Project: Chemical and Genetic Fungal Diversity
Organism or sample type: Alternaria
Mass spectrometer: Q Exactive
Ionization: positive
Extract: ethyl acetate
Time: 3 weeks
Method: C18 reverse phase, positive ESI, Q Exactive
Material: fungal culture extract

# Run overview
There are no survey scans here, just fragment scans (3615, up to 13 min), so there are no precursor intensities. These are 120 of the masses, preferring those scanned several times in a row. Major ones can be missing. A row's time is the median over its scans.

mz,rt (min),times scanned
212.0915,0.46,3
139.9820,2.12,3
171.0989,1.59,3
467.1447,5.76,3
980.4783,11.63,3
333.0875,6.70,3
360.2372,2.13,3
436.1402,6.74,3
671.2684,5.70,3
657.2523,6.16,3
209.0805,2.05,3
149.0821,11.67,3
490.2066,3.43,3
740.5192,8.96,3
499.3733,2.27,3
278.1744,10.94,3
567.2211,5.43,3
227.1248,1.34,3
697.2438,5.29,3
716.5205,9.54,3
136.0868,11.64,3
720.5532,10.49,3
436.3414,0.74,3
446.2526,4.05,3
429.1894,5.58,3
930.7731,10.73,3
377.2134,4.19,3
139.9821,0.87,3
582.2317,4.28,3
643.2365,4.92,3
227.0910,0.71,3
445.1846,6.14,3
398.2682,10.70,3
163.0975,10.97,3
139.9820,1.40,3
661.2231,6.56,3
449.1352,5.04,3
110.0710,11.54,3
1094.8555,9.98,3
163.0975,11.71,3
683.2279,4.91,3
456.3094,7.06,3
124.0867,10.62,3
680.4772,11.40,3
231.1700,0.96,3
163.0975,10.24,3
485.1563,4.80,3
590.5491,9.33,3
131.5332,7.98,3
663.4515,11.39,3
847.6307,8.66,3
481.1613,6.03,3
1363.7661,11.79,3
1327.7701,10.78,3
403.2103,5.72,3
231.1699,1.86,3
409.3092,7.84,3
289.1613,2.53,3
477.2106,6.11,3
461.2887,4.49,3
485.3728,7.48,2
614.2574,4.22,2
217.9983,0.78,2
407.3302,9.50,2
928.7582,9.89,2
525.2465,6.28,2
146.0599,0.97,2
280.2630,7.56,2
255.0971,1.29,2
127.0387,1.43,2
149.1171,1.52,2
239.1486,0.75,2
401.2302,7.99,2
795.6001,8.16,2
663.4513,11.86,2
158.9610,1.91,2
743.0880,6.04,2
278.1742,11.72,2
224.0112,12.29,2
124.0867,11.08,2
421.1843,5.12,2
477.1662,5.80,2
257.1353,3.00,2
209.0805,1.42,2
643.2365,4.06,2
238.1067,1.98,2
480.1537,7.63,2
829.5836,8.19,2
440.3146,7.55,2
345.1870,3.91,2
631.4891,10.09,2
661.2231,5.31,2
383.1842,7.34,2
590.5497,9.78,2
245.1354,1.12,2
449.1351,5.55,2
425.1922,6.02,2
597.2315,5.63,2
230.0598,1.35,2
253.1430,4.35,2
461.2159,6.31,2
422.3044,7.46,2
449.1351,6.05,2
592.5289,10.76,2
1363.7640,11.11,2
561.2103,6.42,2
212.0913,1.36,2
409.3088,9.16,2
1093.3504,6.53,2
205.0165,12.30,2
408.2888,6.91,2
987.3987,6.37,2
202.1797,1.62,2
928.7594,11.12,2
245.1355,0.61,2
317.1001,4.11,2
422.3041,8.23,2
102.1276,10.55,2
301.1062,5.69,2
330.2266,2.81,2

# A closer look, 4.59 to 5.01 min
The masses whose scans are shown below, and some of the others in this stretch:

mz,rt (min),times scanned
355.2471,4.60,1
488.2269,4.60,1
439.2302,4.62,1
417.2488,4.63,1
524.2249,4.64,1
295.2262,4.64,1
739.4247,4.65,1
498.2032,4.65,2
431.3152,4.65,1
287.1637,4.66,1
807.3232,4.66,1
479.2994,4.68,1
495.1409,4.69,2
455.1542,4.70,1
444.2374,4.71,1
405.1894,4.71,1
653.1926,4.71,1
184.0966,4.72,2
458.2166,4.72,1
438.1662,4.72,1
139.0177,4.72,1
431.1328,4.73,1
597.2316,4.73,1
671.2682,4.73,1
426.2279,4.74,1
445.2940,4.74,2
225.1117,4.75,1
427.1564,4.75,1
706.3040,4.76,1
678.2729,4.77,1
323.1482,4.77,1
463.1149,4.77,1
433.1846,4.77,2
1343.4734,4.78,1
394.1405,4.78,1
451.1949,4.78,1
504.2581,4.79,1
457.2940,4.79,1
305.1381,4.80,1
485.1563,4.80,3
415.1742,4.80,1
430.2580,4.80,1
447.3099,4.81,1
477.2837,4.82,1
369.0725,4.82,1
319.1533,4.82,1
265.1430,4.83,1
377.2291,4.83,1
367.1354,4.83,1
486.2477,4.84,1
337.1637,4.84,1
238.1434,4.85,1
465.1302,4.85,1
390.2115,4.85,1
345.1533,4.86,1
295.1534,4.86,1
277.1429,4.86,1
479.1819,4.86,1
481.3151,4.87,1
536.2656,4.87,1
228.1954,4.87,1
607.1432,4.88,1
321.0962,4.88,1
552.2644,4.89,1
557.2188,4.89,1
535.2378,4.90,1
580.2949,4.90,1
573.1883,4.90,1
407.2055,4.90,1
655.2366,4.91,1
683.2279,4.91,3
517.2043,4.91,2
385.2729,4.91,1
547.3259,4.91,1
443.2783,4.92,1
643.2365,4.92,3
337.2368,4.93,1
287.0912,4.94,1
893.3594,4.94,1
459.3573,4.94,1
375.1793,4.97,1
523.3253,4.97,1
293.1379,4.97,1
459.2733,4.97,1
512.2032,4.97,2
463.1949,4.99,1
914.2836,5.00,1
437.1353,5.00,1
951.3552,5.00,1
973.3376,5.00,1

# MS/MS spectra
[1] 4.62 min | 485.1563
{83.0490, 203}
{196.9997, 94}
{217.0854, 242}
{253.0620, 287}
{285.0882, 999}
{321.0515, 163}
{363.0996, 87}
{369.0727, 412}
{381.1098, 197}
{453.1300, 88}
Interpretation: Ranked ion formulas (unconfirmed): C22H30O10P+ 0.77. Top candidate: [M+H]+ of C22H29O10P. Under C22H30O10P+: assigned ions: 453.1300 C21H26O9P+, 381.1098 C18H22O7P+, 369.0727 C16H18O8P+, 363.0996 C18H20O6P+, 321.0515 C15H14O6P+, 285.0882 C13H18O5P+, 253.0620 C12H14O4P+, 217.0854 C13H13O3+, 196.9997 C8H6O4P+, 83.0490 C5H7O+.

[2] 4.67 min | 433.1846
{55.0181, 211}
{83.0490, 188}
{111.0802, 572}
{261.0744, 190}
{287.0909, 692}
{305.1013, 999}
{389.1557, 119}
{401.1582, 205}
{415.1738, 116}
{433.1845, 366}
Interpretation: Composition C23H29O8+; not identified further. Estimated probability 1.00.
Peak assignments:
433.1845 C23H29O8+ precursor
415.1738 C23H27O7+ loss of H2O
401.1582 C22H25O7+ loss of CH4O
305.1013 C16H17O6+
287.0909 C16H15O5+
261.0744 C14H13O5+
111.0802 C7H11O+
83.0490 C5H7O+
55.0181 C3H3O+

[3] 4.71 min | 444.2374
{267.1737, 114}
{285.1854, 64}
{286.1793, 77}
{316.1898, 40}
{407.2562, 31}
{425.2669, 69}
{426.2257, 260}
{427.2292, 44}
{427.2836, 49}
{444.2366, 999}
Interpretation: Composition C25H34NO6+; not identified further. Estimated probability 0.93.
Peak assignments:
444.2366 C25H34NO6+ precursor
426.2257 C25H32NO5+ loss of H2O
316.1898 C19H26NO3+
286.1793 C18H24NO2+
285.1854 C19H25O2+
267.1737 C19H23O+

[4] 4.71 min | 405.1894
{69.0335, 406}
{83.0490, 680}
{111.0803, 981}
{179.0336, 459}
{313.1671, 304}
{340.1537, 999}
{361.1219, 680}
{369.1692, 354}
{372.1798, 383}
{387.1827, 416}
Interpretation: Best ion formula, uncertain: C22H29O7+. Estimated probability 0.86.
Peak assignments:
369.1692 C22H25O5+ loss of 2 H2O
179.0336 C9H7O4+
111.0803 C7H11O+
83.0490 C5H7O+
69.0335 C4H5O+

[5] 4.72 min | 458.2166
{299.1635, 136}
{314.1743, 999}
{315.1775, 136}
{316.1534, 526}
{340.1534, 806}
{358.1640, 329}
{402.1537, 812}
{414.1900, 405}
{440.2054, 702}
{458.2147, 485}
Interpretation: Composition C25H32NO7+; not identified further. Estimated probability 0.95.
Peak assignments:
458.2147 C25H32NO7+ precursor
440.2054 C25H30NO6+ loss of H2O
414.1900 C23H28NO6+ loss of C2H4O
402.1537 C21H24NO7+ loss of C4H8
358.1640 C20H24NO5+
340.1534 C20H22NO4+
316.1534 C18H22NO4+
314.1743 C19H24NO3+
299.1635 C19H23O3+

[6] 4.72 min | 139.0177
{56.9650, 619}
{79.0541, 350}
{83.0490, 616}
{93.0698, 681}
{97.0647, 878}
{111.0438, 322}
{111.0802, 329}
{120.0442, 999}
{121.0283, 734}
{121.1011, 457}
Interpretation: Likely calcium adduct ion: CaC4H7N2O+. This scan alone may not settle the call. Estimated probability 0.77.

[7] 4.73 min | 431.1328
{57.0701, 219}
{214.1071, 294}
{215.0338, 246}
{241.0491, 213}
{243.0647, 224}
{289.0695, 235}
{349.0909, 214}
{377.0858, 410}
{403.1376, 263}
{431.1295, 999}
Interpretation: Neutral losses: CO to 403.1376. Fragments with one fitting formula: 57.0701 C4H9+.

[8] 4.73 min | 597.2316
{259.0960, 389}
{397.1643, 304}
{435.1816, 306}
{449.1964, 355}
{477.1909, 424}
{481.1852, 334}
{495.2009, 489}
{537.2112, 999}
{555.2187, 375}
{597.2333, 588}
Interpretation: C32H37O11+; most likely C32H36O11 as [M+H]+. No structure assigned. Estimated probability 0.86.
Peak assignments:
597.2333 C32H37O11+ precursor
537.2112 C30H33O9+ loss of C2H4O2
495.2009 C28H31O8+
481.1852 C27H29O8+
477.1909 C28H29O7+
449.1964 C27H29O6+
397.1643 C23H25O6+
259.0960 C15H15O4+

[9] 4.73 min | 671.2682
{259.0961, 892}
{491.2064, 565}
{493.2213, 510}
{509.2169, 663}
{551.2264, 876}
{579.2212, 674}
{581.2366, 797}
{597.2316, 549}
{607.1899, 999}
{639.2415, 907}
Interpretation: Neutral losses: CH4O to 639.2415, C6H10O5 to 509.2169, C6H12O6 to 491.2064.

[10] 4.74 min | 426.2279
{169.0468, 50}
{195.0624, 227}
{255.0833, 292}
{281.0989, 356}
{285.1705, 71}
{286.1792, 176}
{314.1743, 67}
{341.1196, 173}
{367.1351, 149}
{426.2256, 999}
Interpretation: Best ion formula, uncertain: C25H32NO5+. This ion alone may not settle the call.

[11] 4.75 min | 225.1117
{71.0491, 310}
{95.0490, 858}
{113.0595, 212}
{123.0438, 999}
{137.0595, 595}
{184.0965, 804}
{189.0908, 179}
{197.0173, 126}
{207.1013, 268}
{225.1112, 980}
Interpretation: Composition C12H17O4+; not identified further. Estimated probability 1.00.
Peak assignments:
225.1112 C12H17O4+ precursor
207.1013 C12H15O3+ loss of H2O
189.0908 C12H13O2+ loss of 2 H2O
137.0595 C8H9O2+ loss of C4H8O2
123.0438 C7H7O2+
113.0595 C6H9O2+
95.0490 C6H7O+
71.0491 C4H7O+

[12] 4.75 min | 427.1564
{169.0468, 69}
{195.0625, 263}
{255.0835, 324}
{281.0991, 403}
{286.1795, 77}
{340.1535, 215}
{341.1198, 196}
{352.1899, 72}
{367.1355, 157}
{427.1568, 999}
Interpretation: C18H28NaO10+; most likely C18H28O10 as [M+Na]+. No structure assigned. Estimated probability 0.97. Class: Carboxylic acids and derivatives.
Chance of each structure for C18H28O10 [M+Na]+:
15% CC(=O)OC(C)CC(=O)OC(C)CC(=O)OC(C)CC(=O)OC(C)CC(=O)O (in silico)
85% something else
Peak assignments:
427.1568 C18H28NaO10+ precursor
367.1355 C16H24NaO8+ loss of C2H4O2
341.1198 C14H22NaO8+ loss of C4H6O2
281.0991 C12H18NaO6+
255.0835 C10H16NaO6+
195.0625 C8H12NaO4+
169.0468 C6H10NaO4+

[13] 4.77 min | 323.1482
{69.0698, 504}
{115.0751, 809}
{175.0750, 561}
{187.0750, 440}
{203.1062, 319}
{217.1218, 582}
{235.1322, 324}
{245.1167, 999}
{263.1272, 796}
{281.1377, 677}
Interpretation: C17H23O6+; most likely C17H22O6 as [M+H]+. No structure assigned. Estimated probability 0.98.
Peak assignments:
281.1377 C15H21O5+ loss of C2H2O
263.1272 C15H19O4+ loss of C2H4O2
245.1167 C15H17O3+ loss of C2H6O3
235.1322 C14H19O3+ loss of C3H4O3
217.1218 C14H17O2+
203.1062 C13H15O2+
187.0750 C12H11O2+
175.0750 C11H11O2+
115.0751 C6H11O2+
69.0698 C5H9+

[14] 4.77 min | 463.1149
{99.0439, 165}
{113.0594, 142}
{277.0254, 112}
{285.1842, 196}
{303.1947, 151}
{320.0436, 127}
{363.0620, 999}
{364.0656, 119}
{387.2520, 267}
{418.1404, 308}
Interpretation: Fragments with one fitting formula: 113.0594 C6H9O2+, 99.0439 C5H7O2+.

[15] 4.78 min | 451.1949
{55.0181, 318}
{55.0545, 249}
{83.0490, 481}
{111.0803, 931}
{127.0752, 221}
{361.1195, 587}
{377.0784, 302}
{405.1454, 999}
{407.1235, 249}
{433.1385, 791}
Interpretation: Fragments with one fitting formula: 127.0752 C7H11O2+, 111.0803 C7H11O+, 83.0490 C5H7O+, 55.0545 C4H7+, 55.0181 C3H3O+.

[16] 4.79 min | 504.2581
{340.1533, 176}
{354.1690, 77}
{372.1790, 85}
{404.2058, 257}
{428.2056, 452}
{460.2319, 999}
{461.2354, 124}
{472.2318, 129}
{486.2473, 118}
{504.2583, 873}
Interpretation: Best ion formula, uncertain: C27H38NO8+. This ion alone may not settle the call. Estimated probability 0.60.
Peak assignments:
504.2583 C27H38NO8+ precursor
486.2473 C27H36NO7+ loss of H2O
472.2318 C26H34NO7+ loss of CH4O
460.2319 C25H34NO7+ loss of C2H4O
428.2056 C24H30NO6+ loss of C3H8O2
404.2058 C22H30NO6+
372.1790 C21H26NO5+
354.1690 C21H24NO4+
340.1533 C20H22NO4+

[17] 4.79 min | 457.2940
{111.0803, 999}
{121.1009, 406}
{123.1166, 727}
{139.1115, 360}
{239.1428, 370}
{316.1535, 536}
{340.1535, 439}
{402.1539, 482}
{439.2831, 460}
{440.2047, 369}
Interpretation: Best ion formula, uncertain: C28H41O5+. Estimated probability 0.84.
Peak assignments:
439.2831 C28H39O4+ loss of H2O
239.1428 C17H19O+
139.1115 C9H15O+
123.1166 C9H15+
121.1009 C9H13+
111.0803 C7H11O+

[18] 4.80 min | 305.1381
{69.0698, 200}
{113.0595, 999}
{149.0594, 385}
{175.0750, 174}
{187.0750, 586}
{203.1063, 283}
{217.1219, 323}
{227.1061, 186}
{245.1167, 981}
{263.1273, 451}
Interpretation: Appears at about the same time as scan 13, and the two masses fit one molecule, C17H22O6, as [M+H]+ there and [M+H-H2O]+ here. So this ion is probably C17H21O5+.
Peak assignments:
263.1273 C15H19O4+ loss of C2H2O
245.1167 C15H17O3+ loss of C2H4O2
227.1061 C15H15O2+ loss of C2H6O3
217.1219 C14H17O2+ loss of C3H4O3
203.1063 C13H15O2+
187.0750 C12H11O2+
175.0750 C11H11O2+
149.0594 C9H9O2+
113.0595 C6H9O2+
69.0698 C5H9+

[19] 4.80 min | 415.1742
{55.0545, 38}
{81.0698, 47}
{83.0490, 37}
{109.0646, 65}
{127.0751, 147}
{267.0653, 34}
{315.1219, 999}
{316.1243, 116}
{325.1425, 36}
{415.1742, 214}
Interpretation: C23H27O7+; most likely C23H26O7 as [M+H]+. No structure assigned. Estimated probability 0.87.
Peak assignments:
415.1742 C23H27O7+ precursor
315.1219 C18H19O5+
127.0751 C7H11O2+
109.0646 C7H9O+
81.0698 C6H9+

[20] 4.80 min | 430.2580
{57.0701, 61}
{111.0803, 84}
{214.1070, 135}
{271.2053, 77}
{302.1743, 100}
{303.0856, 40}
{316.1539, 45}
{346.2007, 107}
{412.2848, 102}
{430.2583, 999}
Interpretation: Best ion formula, uncertain: C25H36NO5+. Estimated probability 0.58.
Peak assignments:
430.2583 C25H36NO5+ precursor
346.2007 C20H28NO4+ loss of C5H8O
316.1539 C18H22NO4+
302.1743 C18H24NO3+
271.2053 C19H27O+
214.1070 C10H16NO4+
111.0803 C7H11O+
57.0701 C4H9+

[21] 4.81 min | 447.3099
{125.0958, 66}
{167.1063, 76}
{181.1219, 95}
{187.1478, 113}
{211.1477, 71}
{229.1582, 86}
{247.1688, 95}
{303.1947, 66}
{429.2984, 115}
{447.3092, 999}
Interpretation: Composition C27H43O5+; not identified further. Estimated probability 1.00.
Peak assignments:
447.3092 C27H43O5+ precursor
429.2984 C27H41O4+ loss of H2O
303.1947 C19H27O3+
247.1688 C16H23O2+
229.1582 C16H21O+
211.1477 C16H19+
187.1478 C14H19+
181.1219 C11H17O2+
167.1063 C10H15O2+
125.0958 C8H13O+

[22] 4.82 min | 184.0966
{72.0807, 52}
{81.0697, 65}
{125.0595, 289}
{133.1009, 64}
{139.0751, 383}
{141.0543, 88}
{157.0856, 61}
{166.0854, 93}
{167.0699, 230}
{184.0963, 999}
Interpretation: Composition C9H14NO3+; not identified further. Estimated probability 1.00.
Peak assignments:
184.0963 C9H14NO3+ precursor
167.0699 C9H11O3+ loss of NH3
166.0854 C9H12NO2+ loss of H2O
157.0856 C8H13O3+ loss of HCN
141.0543 C7H9O3+ loss of C2H5N
139.0751 C8H11O2+ loss of CH3NO
125.0595 C7H9O2+ loss of C2H5NO
81.0697 C6H9+
72.0807 C4H10N+

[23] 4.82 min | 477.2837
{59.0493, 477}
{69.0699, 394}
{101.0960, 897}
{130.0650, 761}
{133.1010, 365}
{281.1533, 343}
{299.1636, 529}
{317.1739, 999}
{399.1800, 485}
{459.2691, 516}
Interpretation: Best ion formula, uncertain: C27H41O7+. Estimated probability 0.84.
Peak assignments:
317.1739 C19H25O4+
299.1636 C19H23O3+
133.1010 C10H13+
101.0960 C6H13O+
69.0699 C5H9+
59.0493 C3H7O+

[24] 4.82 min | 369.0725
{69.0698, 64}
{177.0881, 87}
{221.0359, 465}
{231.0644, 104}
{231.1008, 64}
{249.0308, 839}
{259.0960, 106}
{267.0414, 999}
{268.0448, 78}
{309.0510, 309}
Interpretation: Best ion formula, uncertain: C17H18ClO7+. Estimated probability 0.66.
Peak assignments:
309.0510 C15H14ClO5+ loss of C2H4O2
267.0414 C13H12ClO4+
259.0960 C15H15O4+
249.0308 C13H10ClO3+
231.1008 C14H15O3+
231.0644 C13H11O4+
221.0359 C12H10ClO2+
69.0698 C5H9+

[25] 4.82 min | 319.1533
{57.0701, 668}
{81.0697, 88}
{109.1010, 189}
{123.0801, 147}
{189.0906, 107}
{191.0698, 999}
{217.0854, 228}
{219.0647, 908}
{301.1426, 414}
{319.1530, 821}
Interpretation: Composition C18H23O5+; not identified further. Estimated probability 0.99.
Peak assignments:
319.1530 C18H23O5+ precursor
301.1426 C18H21O4+ loss of H2O
219.0647 C12H11O4+
217.0854 C13H13O3+
191.0698 C11H11O3+
189.0906 C12H13O2+
123.0801 C8H11O+
109.1010 C8H13+
81.0697 C6H9+
57.0701 C4H9+

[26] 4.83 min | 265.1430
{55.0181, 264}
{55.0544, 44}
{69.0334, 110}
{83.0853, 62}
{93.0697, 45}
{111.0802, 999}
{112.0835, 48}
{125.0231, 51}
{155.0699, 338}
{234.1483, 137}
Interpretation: C15H21O4+; most likely C15H20O4 as [M+H]+. No structure assigned. Estimated probability 0.92.
Peak assignments:
155.0699 C8H11O3+
125.0231 C6H5O3+
111.0802 C7H11O+
93.0697 C7H9+
83.0853 C6H11+
69.0334 C4H5O+
55.0544 C4H7+
55.0181 C3H3O+

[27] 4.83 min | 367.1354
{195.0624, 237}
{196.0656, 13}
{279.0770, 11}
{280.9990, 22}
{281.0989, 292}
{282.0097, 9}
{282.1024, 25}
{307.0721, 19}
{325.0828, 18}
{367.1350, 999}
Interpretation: Composition C16H24NaO8+; not identified further. Estimated probability 0.97.
Peak assignments:
367.1350 C16H24NaO8+ precursor
281.0989 C12H18NaO6+ loss of C4H6O2
195.0624 C8H12NaO4+

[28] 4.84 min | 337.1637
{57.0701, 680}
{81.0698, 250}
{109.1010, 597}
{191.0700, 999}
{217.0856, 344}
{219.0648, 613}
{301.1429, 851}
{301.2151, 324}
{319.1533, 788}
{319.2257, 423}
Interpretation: C18H25O6+; most likely C18H24O6 as [M+H]+. No structure assigned. Estimated probability 0.92.
Peak assignments:
319.1533 C18H23O5+ loss of H2O
301.1429 C18H21O4+ loss of 2 H2O
219.0648 C12H11O4+
217.0856 C13H13O3+
191.0700 C11H11O3+
109.1010 C8H13+
81.0698 C6H9+
57.0701 C4H9+

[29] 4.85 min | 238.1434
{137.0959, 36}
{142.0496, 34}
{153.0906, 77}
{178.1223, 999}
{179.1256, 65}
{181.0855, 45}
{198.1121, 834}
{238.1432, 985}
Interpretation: Composition C13H20NO3+; not identified further. Estimated probability 1.00.
Peak assignments:
238.1432 C13H20NO3+ precursor
198.1121 C10H16NO3+ loss of C3H4
181.0855 C10H13O3+ loss of C3H7N
178.1223 C11H16NO+ loss of C2H4O2
153.0906 C9H13O2+ loss of C4H7NO

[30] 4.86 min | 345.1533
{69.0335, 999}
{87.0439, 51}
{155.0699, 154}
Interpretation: Best ion formula, uncertain: C16H25O8+. Estimated probability 0.81.
Peak assignments:
155.0699 C8H11O3+
87.0439 C4H7O2+
69.0335 C4H5O+

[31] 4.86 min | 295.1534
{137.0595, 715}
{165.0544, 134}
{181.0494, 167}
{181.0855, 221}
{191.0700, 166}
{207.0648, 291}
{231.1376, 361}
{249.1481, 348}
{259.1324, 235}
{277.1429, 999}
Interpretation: Level 3: related to the [M+H]+ ion of 9a-hydroxy-3,4a,5-trimethyl-5,6,7,8,8a,9-hexahydro-4H-benzo[f][1]benzofuran-2-one, CC1=C2CC3(C)C(C)CCCC3CC2(O)OC1=O, with +CO2 (+43.9898 Da). Likely C16H22O5, observed as [M+H]+. The formula is firmer than the structure.
Peak assignments:
277.1429 C16H21O4+ loss of H2O
259.1324 C16H19O3+ loss of 2 H2O
249.1481 C15H21O3+ loss of CH2O2
231.1376 C15H19O2+ loss of CH2O2 + H2O
207.0648 C11H11O4+ loss of C5H12O
191.0700 C11H11O3+
181.0494 C9H9O4+
165.0544 C9H9O3+
137.0595 C8H9O2+

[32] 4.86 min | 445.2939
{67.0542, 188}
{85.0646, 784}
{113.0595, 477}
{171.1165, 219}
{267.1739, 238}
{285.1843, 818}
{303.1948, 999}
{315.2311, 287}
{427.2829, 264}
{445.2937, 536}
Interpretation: Composition C27H41O5+; not identified further. Estimated probability 1.00. Class: Steroids and steroid derivatives.
Peak assignments:
445.2937 C27H41O5+ precursor
427.2829 C27H39O4+ loss of H2O
315.2311 C21H31O2+
303.1948 C19H27O3+
285.1843 C19H25O2+
267.1739 C19H23O+
171.1165 C13H15+
113.0595 C6H9O2+
85.0646 C5H9O+
67.0542 C5H7+

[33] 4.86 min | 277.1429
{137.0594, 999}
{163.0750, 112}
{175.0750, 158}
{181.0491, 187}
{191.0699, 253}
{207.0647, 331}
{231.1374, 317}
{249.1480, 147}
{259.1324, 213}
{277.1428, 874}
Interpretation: Comes out with scan 31, and together they fit one molecule, C16H22O5, as [M+H]+ there and [M+H-H2O]+ here. So this ion is probably C16H21O4+.
Peak assignments:
277.1428 C16H21O4+ precursor
259.1324 C16H19O3+ loss of H2O
249.1480 C15H21O3+ loss of CO
231.1374 C15H19O2+ loss of CH2O2
207.0647 C11H11O4+ loss of C5H10
191.0699 C11H11O3+ loss of C5H10O
181.0491 C9H9O4+ loss of C7H12
175.0750 C11H11O2+
163.0750 C10H11O2+
137.0594 C8H9O2+

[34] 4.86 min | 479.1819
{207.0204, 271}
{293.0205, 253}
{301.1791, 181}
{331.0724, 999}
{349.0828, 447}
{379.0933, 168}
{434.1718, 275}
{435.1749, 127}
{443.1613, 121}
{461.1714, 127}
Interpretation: Neutral losses: H2O to 461.1714, 2 H2O to 443.1613.

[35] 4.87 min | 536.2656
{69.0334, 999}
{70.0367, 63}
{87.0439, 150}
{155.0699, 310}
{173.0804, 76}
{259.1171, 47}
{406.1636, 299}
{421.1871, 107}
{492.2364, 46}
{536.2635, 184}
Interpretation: Fragments with one fitting formula: 155.0699 C8H11O3+, 87.0439 C4H7O2+, 69.0334 C4H5O+.

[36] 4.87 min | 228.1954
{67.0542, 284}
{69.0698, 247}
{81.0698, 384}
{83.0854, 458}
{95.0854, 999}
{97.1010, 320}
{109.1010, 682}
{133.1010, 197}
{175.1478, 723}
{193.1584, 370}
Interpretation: Composition C13H26NO2+; not identified further. Estimated probability 1.00. Class: Fatty Acyls.
Peak assignments:
193.1584 C13H21O+ loss of H2O + NH3
175.1478 C13H19+ loss of 2 H2O + NH3
133.1010 C10H13+
109.1010 C8H13+
97.1010 C7H13+
95.0854 C7H11+
83.0854 C6H11+
81.0698 C6H9+
69.0698 C5H9+
67.0542 C5H7+

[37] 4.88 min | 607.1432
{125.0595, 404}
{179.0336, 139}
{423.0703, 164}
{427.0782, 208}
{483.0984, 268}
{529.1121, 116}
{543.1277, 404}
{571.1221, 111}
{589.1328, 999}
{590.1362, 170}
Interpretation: C31H27O13+; most likely C31H26O13 as [M+H]+. No structure assigned. Estimated probability 0.99.
Peak assignments:
589.1328 C31H25O12+ loss of H2O
571.1221 C31H23O11+ loss of 2 H2O
543.1277 C30H23O10+ loss of CH2O2 + H2O
529.1121 C29H21O10+ loss of C2H6O3
423.0703 C22H15O9+
179.0336 C9H7O4+
125.0595 C7H9O2+

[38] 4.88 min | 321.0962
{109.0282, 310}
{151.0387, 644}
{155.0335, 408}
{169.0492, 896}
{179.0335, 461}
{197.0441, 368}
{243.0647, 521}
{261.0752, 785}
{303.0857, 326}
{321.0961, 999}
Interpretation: C16H17O7+; most likely C16H16O7 as [M+H]+. No structure assigned. Estimated probability 0.98. Class: Benzopyrans.
Peak assignments:
321.0961 C16H17O7+ precursor
303.0857 C16H15O6+ loss of H2O
261.0752 C14H13O5+ loss of C2H4O2
243.0647 C14H11O4+ loss of C2H6O3
197.0441 C9H9O5+
179.0335 C9H7O4+
169.0492 C8H9O4+
155.0335 C7H7O4+
151.0387 C8H7O3+
109.0282 C6H5O2+

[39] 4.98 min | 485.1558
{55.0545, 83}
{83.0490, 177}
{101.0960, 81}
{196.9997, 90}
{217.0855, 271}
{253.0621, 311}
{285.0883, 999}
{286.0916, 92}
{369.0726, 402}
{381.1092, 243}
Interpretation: Ranked ion formulas (unconfirmed): C22H30O10P+ 0.73; C27H26NaO7+ 0.18. Top candidate: [M+H]+ of C22H29O10P. Under C22H30O10P+: peaks explained: 381.1092 C18H22O7P+, 369.0726 C16H18O8P+, 285.0883 C13H18O5P+, 253.0621 C12H14O4P+, 217.0855 C13H13O3+, 196.9997 C8H6O4P+, 101.0960 C6H13O+, 83.0490 C5H7O+, 55.0545 C4H7+.

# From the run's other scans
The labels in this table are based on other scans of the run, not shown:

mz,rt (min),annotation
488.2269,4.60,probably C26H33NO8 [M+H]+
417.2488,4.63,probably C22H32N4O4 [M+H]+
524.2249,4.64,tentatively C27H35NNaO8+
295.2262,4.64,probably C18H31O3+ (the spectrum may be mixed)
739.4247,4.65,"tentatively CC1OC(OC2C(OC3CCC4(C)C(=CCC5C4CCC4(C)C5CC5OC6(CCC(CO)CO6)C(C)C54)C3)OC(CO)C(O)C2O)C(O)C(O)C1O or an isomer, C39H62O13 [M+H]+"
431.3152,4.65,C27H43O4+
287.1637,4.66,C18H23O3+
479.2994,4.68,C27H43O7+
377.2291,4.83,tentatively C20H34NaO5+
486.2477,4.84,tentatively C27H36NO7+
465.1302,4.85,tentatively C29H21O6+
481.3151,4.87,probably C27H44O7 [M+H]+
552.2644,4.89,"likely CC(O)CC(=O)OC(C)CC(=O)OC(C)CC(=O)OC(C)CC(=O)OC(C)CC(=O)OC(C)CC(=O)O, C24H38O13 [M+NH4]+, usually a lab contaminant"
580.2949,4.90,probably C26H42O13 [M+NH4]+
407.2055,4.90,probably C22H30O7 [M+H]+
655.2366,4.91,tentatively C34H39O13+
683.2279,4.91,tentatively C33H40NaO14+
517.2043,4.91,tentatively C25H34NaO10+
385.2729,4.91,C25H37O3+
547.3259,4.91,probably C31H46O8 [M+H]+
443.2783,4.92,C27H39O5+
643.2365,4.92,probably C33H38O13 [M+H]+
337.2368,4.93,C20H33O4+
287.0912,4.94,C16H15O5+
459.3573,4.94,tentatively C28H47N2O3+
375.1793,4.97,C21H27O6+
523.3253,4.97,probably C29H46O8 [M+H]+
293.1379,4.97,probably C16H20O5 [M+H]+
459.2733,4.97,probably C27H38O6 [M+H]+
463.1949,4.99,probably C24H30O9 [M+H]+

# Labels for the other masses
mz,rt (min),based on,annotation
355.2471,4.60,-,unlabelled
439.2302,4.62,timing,probably [M+Na]+ of the molecule that gives 417.2488 (C22H32N4O4)
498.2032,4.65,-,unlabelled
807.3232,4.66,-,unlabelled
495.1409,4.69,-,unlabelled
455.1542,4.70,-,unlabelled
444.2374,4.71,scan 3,C25H34NO6+
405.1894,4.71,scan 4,tentatively C22H29O7+
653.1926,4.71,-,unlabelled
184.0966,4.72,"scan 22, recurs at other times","C9H14NO3+ (perhaps background, or a peak's tail)"
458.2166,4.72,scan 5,C25H32NO7+
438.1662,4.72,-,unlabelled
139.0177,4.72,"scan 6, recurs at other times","probably a calcium adduct ion (perhaps background, or a peak's tail)"
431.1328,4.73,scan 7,unlabelled
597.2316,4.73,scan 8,probably C32H36O11 [M+H]+
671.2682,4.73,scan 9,unlabelled
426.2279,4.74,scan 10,tentatively C25H32NO5+
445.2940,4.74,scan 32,C27H41O5+
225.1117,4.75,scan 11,C12H17O4+
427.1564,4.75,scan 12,probably C18H28O10 [M+Na]+
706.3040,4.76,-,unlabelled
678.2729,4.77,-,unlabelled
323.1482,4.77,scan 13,probably C17H22O6 [M+H]+
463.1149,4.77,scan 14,unlabelled
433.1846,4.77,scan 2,C23H29O8+
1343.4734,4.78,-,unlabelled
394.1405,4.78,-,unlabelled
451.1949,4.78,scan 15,unlabelled
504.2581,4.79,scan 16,tentatively C27H38NO8+
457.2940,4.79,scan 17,tentatively C28H41O5+
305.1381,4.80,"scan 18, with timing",probably [M+H-H2O]+ of the molecule that gives 323.1482 (C17H22O6)
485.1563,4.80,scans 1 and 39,unlabelled
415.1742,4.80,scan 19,probably C23H26O7 [M+H]+
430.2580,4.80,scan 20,tentatively C25H36NO5+
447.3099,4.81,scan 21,C27H43O5+
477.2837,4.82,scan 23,tentatively C27H41O7+
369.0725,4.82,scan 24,tentatively C17H18ClO7+
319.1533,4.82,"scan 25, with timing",probably [M+H-H2O]+ of the molecule that gives 337.1637 (C18H24O6)
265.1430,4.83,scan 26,probably C15H20O4 [M+H]+
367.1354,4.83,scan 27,C16H24NaO8+
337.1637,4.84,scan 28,probably C18H24O6 [M+H]+
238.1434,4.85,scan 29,C13H20NO3+
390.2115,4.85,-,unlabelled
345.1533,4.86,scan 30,tentatively C16H25O8+
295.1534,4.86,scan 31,probably C16H22O5 [M+H]+
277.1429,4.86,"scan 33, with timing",probably [M+H-H2O]+ of the molecule that gives 295.1534 (C16H22O5)
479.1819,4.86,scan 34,unlabelled
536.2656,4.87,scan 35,unlabelled
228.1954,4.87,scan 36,C13H26NO2+
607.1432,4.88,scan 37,probably C31H26O13 [M+H]+
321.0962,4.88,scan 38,probably C16H16O7 [M+H]+
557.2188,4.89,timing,"probably [M+Na]+ of the molecule that gives 552.2644 (C24H38O13), usually a lab contaminant"
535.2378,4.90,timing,"probably [M+H]+ of the molecule that gives 552.2644 (C24H38O13), usually a lab contaminant"
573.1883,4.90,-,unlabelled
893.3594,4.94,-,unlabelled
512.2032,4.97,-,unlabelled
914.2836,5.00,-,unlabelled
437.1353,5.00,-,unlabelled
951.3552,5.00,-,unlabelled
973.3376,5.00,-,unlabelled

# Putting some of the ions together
- At 4.63 min, 2 masses probably come from one molecule, C22H32N4O4: 417.2488 [M+H]+ and 439.2302 [M+Na]+.
- At 4.77 min, 2 masses probably come from one molecule, C17H22O6: 323.1482 [M+H]+ and 305.1381 [M+H-H2O]+.
- At 4.84 min, 2 masses probably come from one molecule, C18H24O6: 337.1637 [M+H]+ and 319.1533 [M+H-H2O]+.
- At 4.86 min, 2 masses probably come from one molecule, C16H22O5: 295.1534 [M+H]+ and 277.1429 [M+H-H2O]+.
- At 4.89 min, 3 masses probably come from one molecule, likely CC(O)CC(=O)OC(C)CC(=O)OC(C)CC(=O)OC(C)CC(=O)OC(C)CC(=O)OC(C)CC(=O)O (C24H38O13), usually a lab contaminant: 552.2644 [M+NH4]+, 535.2378 [M+H]+ and 557.2188 [M+Na]+.